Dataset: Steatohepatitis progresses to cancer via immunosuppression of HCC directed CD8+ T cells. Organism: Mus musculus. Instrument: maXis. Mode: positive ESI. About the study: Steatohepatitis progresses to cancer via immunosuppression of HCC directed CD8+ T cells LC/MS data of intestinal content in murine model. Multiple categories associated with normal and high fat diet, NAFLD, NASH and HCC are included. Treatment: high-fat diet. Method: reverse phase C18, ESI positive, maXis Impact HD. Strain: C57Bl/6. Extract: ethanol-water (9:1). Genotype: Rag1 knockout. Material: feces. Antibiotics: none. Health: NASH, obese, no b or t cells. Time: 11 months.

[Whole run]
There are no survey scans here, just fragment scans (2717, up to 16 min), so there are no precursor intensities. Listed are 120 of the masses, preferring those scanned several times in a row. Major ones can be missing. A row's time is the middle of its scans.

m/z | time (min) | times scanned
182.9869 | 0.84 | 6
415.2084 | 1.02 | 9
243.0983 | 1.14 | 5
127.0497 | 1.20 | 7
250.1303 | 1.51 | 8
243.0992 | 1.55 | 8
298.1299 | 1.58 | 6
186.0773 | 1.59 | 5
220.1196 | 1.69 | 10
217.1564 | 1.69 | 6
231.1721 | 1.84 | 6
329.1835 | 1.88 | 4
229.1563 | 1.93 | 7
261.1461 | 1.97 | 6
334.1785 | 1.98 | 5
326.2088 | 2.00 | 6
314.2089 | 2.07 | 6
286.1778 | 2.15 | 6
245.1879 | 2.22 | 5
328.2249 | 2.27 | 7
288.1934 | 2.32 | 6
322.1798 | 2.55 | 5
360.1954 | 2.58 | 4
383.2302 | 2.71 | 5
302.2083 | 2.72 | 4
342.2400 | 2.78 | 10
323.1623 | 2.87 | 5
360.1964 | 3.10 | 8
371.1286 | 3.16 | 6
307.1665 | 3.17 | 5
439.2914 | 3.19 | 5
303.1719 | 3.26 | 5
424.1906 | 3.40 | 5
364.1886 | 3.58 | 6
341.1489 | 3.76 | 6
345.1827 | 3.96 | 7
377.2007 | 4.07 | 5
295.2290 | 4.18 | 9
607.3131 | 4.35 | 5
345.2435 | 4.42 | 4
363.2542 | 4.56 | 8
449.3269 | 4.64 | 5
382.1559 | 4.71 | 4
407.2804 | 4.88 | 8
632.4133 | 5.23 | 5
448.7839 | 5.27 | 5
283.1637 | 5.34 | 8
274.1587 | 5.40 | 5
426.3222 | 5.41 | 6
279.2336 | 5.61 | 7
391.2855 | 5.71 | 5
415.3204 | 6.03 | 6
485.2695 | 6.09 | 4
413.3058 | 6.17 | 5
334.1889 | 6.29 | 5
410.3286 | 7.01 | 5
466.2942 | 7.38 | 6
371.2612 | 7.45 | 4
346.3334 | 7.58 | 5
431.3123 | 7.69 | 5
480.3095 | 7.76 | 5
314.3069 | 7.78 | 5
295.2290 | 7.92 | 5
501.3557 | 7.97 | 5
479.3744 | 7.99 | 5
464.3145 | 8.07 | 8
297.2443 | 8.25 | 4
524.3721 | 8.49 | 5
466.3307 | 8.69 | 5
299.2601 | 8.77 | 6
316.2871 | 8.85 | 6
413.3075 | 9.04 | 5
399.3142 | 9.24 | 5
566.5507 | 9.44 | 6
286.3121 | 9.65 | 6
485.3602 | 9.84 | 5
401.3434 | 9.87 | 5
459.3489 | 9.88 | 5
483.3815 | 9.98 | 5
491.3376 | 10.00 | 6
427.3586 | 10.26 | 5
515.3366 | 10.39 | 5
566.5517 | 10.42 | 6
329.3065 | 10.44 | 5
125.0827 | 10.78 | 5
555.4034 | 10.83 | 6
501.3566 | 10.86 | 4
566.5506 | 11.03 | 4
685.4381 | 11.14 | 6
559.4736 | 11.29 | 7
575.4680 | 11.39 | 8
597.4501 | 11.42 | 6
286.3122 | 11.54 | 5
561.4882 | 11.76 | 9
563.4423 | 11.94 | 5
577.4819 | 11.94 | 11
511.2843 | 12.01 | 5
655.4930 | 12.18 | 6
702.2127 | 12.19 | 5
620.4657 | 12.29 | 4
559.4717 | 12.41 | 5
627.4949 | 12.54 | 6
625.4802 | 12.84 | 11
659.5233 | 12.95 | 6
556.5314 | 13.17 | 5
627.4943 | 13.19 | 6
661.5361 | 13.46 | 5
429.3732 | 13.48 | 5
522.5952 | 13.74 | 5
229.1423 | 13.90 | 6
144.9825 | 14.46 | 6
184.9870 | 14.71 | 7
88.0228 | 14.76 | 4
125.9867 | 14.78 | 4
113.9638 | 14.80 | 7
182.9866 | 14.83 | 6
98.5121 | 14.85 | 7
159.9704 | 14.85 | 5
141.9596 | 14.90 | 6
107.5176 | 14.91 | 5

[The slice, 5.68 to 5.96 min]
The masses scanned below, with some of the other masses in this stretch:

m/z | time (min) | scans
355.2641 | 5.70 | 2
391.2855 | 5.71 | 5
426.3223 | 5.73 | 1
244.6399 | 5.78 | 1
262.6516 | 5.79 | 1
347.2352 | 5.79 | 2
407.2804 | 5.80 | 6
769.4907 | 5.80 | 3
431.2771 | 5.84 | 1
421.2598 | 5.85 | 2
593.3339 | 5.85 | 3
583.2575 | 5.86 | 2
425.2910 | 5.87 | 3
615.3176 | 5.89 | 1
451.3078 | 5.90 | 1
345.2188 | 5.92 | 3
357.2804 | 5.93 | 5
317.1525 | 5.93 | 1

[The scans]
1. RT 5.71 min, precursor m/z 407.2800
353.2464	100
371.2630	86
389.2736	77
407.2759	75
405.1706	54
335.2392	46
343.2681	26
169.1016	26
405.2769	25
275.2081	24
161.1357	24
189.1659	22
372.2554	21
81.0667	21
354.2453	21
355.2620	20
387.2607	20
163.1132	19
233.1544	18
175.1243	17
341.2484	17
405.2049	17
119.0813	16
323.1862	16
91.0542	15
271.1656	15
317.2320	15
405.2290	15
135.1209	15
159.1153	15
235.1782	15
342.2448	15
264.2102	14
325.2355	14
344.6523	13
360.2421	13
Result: The ion is C24H39O5+.

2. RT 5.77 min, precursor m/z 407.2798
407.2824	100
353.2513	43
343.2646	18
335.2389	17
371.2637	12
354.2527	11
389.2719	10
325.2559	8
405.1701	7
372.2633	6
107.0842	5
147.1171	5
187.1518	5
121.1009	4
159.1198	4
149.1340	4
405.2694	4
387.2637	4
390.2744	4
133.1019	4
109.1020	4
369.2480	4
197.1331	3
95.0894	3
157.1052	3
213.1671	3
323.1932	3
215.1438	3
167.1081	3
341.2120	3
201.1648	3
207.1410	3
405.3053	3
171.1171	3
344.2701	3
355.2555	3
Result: The ion is C24H39O5+.

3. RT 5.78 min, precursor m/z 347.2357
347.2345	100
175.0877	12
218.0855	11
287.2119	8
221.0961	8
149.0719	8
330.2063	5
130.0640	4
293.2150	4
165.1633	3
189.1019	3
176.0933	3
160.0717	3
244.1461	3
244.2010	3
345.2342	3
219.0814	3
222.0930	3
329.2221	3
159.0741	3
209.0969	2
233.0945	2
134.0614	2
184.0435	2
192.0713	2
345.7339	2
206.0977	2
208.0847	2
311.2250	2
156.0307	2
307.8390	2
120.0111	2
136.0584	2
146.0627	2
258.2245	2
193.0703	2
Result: Mass differences fit C2H4O2 to 287.2119. Tentative formulas, best first: C17H35N2O3S+ 0.73. If right, neutral C17H34N2O3S, [M+H]+. Under C17H35N2O3S+: fragment formulas: 330.2063 C17H32NO3S+, 329.2221 C17H33N2O2S+, 293.2150 C15H33O3S+, 287.2119 C15H31N2OS+, 258.2245 C15H32NS+, 233.0945 C9H17N2O3S+, 221.0961 C8H17N2O3S+, 219.0814 C8H15N2O3S+, 218.0855 C9H16NO3S+, 209.0969 C7H17N2O3S+, 184.0435 C8H10NO2S+, 165.1633 C12H21+, 149.0719 C8H9N2O+, 146.0627 C6H12NOS+, 134.0614 C8H8NO+, 130.0640 C9H8N+, 120.0111 C3H6NO2S+. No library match.

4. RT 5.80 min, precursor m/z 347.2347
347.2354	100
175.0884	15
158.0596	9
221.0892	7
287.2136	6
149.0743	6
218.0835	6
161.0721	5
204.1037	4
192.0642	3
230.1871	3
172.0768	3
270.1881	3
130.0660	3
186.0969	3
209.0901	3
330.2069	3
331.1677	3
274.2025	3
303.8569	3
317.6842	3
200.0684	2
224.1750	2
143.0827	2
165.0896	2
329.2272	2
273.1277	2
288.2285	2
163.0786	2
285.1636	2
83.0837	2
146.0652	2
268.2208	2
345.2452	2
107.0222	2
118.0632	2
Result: Mass differences fit NH3 to 330.2069, C2H4O2 to 287.2136. Fragments with one fitting formula: 83.0837 C6H11+. No formula scored well. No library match.

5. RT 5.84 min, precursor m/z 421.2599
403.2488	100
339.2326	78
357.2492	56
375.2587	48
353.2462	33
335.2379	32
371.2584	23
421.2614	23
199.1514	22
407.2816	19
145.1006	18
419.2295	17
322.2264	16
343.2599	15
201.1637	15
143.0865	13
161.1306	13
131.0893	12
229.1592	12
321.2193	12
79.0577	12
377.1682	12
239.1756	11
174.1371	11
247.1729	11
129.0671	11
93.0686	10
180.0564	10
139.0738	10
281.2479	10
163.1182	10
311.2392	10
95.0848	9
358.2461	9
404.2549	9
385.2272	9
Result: Best ion formula, uncertain: C24H37O6+.

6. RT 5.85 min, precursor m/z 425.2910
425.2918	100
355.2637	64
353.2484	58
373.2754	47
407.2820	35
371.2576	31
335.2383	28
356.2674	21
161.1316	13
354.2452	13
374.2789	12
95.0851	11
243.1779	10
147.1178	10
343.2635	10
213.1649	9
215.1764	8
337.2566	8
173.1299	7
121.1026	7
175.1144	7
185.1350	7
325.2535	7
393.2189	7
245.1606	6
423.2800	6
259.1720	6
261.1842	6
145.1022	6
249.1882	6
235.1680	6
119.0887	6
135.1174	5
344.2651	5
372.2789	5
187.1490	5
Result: Likely formula C24H40O6 ([M+H]+, ion C24H41O6+). Likely class: Steroids and steroid derivatives. A better scan would help confirm this.
Peak formulas, by exact mass:
95.0851 C7H11+
121.1026 C9H13+
135.1174 C10H15+
145.1022 C11H13+
147.1178 C11H15+
161.1316 C12H17+
187.1490 C14H19+
213.1649 C16H21+
235.1680 C15H23O2+
261.1842 C17H25O2+
325.2535 C23H33O+
335.2383 C24H31O+
337.2566 C17H37O6+ loss of C7H4
343.2635 C23H35O2+
353.2484 C24H33O2+
371.2576 C24H35O3+ loss of 3 H2O
407.2820 C24H39O5+ loss of H2O
425.2918 C24H41O6+ precursor
Possible structures for C24H40O6 [M+H]+ (probability):
CC(CC(O)C(=O)O)C1CC(O)C2C3C(O)CC4CC(O)CCC4(C)C3CCC12C 7%
CC(CCC(=O)O)C1CCC2C3CCC4CC(O)(O)C(O)(O)CC4(C)C3CCC12C 4%
1b,3a,7b-Trihydroxy-5b-cholanoic acid, CC12CCC3C(C(O)CC4CC(O)CC(O)C43C)C1CCC2C(O)CCCC(=O)O 3%
CC(CCC(=O)O)C1CCC2C3C(O)C(O)C4CC(O)C(O)CC4(C)C3CCC12C 3%
other 83%

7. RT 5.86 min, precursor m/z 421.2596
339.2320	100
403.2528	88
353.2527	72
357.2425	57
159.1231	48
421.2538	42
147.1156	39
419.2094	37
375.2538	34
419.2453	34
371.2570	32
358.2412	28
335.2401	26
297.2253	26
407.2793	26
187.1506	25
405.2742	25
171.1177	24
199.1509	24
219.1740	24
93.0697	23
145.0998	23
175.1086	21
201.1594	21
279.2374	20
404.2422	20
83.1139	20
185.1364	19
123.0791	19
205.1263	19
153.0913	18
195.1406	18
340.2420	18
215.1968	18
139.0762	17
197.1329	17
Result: Best ion formula, uncertain: C24H37O6+.

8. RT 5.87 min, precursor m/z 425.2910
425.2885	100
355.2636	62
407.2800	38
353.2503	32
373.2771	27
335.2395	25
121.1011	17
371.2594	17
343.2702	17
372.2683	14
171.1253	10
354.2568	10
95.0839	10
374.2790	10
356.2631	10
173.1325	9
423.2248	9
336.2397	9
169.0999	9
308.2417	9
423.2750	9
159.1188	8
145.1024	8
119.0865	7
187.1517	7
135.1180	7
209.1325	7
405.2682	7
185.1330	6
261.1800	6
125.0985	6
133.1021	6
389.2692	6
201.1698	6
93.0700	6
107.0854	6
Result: Best ion formula, uncertain: C24H41O6+. Likely class: Steroids and steroid derivatives.
Peak formulas, by exact mass:
93.0700 C7H9+
95.0839 C7H11+
107.0854 C8H11+
119.0865 C9H11+
121.1011 C9H13+
133.1021 C10H13+
135.1180 C10H15+
145.1024 C11H13+
169.0999 C13H13+
173.1325 C13H17+
185.1330 C14H17+
209.1325 C16H17+
353.2503 C24H33O2+
371.2594 C24H35O3+ loss of 3 H2O
389.2692 C24H37O4+ loss of 2 H2O
407.2800 C24H39O5+ loss of H2O
425.2885 C24H41O6+ precursor

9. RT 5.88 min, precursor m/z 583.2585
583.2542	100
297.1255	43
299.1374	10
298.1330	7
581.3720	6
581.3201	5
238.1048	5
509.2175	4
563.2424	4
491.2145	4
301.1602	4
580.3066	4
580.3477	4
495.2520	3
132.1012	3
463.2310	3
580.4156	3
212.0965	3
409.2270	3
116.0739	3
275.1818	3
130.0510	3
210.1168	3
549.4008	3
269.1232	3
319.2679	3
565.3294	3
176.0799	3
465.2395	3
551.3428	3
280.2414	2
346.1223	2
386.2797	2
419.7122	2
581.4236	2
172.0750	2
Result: Likely formula C33H34N4O6 ([M+H]+, ion C33H35N4O6+). A better scan would help confirm this.
Peak formulas, by exact mass:
130.0510 C5H8NO3+
132.1012 C6H14NO2+
172.0750 C11H10NO+
269.1232 C11H17N4O4+
275.1818 C21H23+
298.1330 C20H16N3+
301.1602 C22H21O+
491.2145 C28H31N2O6+ loss of C5H4N2
509.2175 C30H29N4O4+ loss of C3H6O2
583.2542 C33H35N4O6+ precursor
Possible structures for C33H34N4O6 [M+H]+ (probability):
C=CC1=C(C)C(=O)NC1=Cc1[nH]c(Cc2[nH]c3c(c2CCC(=O)O)C(C)C2=C(C=C)C(=O)NC2=C3)c(CCC(=O)O)c1C 11%
other 89%

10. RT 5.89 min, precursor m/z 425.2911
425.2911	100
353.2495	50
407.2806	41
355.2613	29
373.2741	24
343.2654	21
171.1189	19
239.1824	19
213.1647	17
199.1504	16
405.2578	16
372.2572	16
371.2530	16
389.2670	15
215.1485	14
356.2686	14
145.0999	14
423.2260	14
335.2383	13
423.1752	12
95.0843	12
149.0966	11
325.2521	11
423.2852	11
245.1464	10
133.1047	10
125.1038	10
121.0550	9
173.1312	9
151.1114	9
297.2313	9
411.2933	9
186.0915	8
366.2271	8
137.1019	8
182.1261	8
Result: Best ion formula, uncertain: C24H41O6+.

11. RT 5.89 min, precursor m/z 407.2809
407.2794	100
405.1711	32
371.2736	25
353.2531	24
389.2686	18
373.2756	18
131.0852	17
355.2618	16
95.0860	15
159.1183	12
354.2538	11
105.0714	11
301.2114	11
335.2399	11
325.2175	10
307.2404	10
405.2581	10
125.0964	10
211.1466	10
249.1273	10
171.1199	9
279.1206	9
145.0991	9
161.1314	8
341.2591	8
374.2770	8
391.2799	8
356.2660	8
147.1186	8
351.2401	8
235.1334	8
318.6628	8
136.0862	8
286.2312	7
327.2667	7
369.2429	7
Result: Elutes with scan 6, and the two masses fit one molecule, C24H40O6, as [M+H]+ there and [M+H-H2O]+ here. That would make the ion C24H39O5+.

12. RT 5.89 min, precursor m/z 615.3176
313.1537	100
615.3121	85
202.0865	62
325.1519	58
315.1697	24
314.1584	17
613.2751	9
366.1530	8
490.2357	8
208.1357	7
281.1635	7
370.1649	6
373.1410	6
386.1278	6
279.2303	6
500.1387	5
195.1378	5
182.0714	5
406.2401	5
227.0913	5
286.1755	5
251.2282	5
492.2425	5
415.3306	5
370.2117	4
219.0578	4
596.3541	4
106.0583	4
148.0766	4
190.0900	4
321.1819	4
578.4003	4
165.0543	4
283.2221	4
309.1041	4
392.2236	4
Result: [M+Na]+ of C33H44N4O6; best candidate, uncertain: Urobilinogen, CCC1=C(C)C(Cc2[nH]c(Cc3[nH]c(CC4NC(=O)C(C)=C4CC)c(C)c3CCC(=O)O)c(CCC(=O)O)c2C)NC1=O. Likely class: Tetrapyrroles and derivatives.
Peak formulas, by exact mass:
148.0766 C9H10NO+
165.0543 C9H9O3+
182.0714 C11H8N3+
195.1378 C12H19O2+
202.0865 C12H12NO2+
219.0578 C5H12N2NaO6+
283.2221 C15H32NaO3+
386.1278 C17H21N3NaO6+
406.2401 C26H32NO3+
615.3121 C33H44N4NaO6+ precursor
Possible structures for C33H44N4O6 [M+Na]+ (probability):
Urobilinogen, CCC1=C(C)C(Cc2[nH]c(Cc3[nH]c(CC4NC(=O)C(C)=C4CC)c(C)c3CCC(=O)O)c(CCC(=O)O)c2C)NC1=O 52%
CCC1=C(C)C(Cc2[nH]c(Cc3[nH]c(CC4NC(=O)C(CC)=C4C)c(C)c3CCC(=O)O)c(CCC(=O)O)c2C)NC1=O 16%
other 32%

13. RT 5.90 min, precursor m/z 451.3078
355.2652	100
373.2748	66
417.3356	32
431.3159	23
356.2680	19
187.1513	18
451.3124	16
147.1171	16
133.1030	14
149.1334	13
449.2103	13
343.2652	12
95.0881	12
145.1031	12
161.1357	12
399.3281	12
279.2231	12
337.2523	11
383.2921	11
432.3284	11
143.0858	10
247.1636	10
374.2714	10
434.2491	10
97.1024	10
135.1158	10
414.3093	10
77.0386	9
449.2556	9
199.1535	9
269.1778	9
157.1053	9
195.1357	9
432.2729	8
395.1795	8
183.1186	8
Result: The ion is C26H43O6+. A better scan would help confirm this.
Peak formulas, by exact mass:
77.0386 C6H5+
97.1024 C7H13+
135.1158 C10H15+
143.0858 C11H11+
147.1171 C11H15+
149.1334 C11H17+
183.1186 C14H15+
195.1357 C12H19O2+
337.2523 C24H33O+
343.2652 C23H35O2+
355.2652 C24H35O2+
373.2748 C24H37O3+ loss of C2H6O3

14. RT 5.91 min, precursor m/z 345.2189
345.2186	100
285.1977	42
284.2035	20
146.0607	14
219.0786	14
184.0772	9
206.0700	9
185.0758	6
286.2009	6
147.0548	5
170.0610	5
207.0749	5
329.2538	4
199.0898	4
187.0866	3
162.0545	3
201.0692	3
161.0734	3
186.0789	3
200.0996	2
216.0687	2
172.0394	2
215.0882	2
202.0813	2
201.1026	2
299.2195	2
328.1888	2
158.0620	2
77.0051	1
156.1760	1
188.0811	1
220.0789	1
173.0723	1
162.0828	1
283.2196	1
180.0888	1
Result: Likely formula C20H28N2O3 ([M+H]+, ion C20H29N2O3+).
Peak formulas, by exact mass:
146.0607 C9H8NO+
147.0548 C8H7N2O+
162.0545 C9H8NO2+
170.0610 C11H8NO+
172.0394 C10H6NO2+
184.0772 C12H10NO+
187.0866 C11H11N2O+
201.1026 C12H13N2O+
207.0749 C10H11N2O3+
219.0786 C11H11N2O3+
284.2035 C19H26NO+ loss of CH3NO2
285.1977 C18H25N2O+ loss of C2H4O2
328.1888 C20H26NO3+ loss of NH3
345.2186 C20H29N2O3+ precursor

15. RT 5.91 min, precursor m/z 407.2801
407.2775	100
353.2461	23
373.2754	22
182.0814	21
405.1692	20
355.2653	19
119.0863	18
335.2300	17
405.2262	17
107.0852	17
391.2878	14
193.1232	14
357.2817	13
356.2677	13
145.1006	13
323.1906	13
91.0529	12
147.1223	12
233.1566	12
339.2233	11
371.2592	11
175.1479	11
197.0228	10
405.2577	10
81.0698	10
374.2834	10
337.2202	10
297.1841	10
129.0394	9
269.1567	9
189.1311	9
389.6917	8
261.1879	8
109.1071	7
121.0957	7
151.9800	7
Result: Elutes with scan 6, and together they fit one molecule, C24H40O6, as [M+H]+ there and [M+H-H2O]+ here. The ion is then C24H39O5+.

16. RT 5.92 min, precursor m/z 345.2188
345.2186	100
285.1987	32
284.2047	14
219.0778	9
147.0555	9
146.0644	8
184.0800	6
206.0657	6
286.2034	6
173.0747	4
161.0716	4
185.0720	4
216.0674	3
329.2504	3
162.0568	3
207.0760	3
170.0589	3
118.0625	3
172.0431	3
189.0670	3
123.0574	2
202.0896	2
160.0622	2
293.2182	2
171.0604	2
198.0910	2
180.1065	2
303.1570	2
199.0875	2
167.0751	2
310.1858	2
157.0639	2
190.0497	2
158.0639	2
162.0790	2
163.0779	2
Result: Likely formula C20H28N2O3 ([M+H]+, ion C20H29N2O3+).
Peak formulas, by exact mass:
147.0555 C8H7N2O+
157.0639 C11H9O+
161.0716 C9H9N2O+
170.0589 C11H8NO+
185.0720 C11H9N2O+
189.0670 C10H9N2O2+
190.0497 C10H8NO3+
198.0910 C13H12NO+
199.0875 C12H11N2O+
207.0760 C10H11N2O3+
216.0674 C12H10NO3+
219.0778 C11H11N2O3+
285.1987 C18H25N2O+ loss of C2H4O2
345.2186 C20H29N2O3+ precursor

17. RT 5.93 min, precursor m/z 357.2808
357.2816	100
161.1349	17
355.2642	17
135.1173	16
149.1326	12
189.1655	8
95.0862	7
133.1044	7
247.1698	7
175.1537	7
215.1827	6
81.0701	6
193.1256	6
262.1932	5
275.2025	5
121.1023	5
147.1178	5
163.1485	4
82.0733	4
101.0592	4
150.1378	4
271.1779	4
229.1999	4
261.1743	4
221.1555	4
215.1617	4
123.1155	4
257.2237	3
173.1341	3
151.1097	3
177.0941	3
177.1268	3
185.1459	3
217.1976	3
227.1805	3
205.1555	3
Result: Best ion formula, uncertain: C24H37O2+.

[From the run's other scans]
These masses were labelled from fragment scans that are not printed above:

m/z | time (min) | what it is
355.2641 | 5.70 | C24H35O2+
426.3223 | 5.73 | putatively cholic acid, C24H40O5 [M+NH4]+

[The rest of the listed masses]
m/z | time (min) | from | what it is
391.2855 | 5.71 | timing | probably [M+H-H2O]+ of the molecule that gives 426.3223 (putatively cholic acid)
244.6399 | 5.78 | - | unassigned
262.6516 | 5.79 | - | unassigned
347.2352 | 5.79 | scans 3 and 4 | unassigned
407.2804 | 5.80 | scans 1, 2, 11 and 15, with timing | probably [M+H-H2O]+ of the molecule that gives 425.2910 (C24H40O6)
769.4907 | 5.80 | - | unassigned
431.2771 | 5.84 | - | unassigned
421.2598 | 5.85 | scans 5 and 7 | tentatively C24H37O6+
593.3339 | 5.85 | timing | probably [M+H]+ of the molecule that gives 615.3176 (tentatively Urobilinogen)
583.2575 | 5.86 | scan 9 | probably C33H34N4O6 [M+H]+
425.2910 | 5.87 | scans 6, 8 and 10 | probably C24H40O6 [M+H]+
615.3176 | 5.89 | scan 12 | tentatively Urobilinogen, C33H44N4O6 [M+Na]+
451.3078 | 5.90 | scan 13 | probably C26H43O6+
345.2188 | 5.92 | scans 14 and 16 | probably C20H28N2O3 [M+H]+
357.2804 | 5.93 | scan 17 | tentatively C24H37O2+
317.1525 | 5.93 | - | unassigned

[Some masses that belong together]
- At 5.73 min, 2 masses probably come from one molecule, putatively cholic acid (C24H40O5): 426.3223 [M+NH4]+ and 391.2855 [M+H-H2O]+.
- At 5.87 min, 2 masses probably come from one molecule, C24H40O6: 425.2910 [M+H]+ and 407.2804 [M+H-H2O]+.
- At 5.89 min, 2 masses probably come from one molecule, tentatively Urobilinogen (C33H44N4O6): 615.3176 [M+Na]+ and 593.3339 [M+H]+.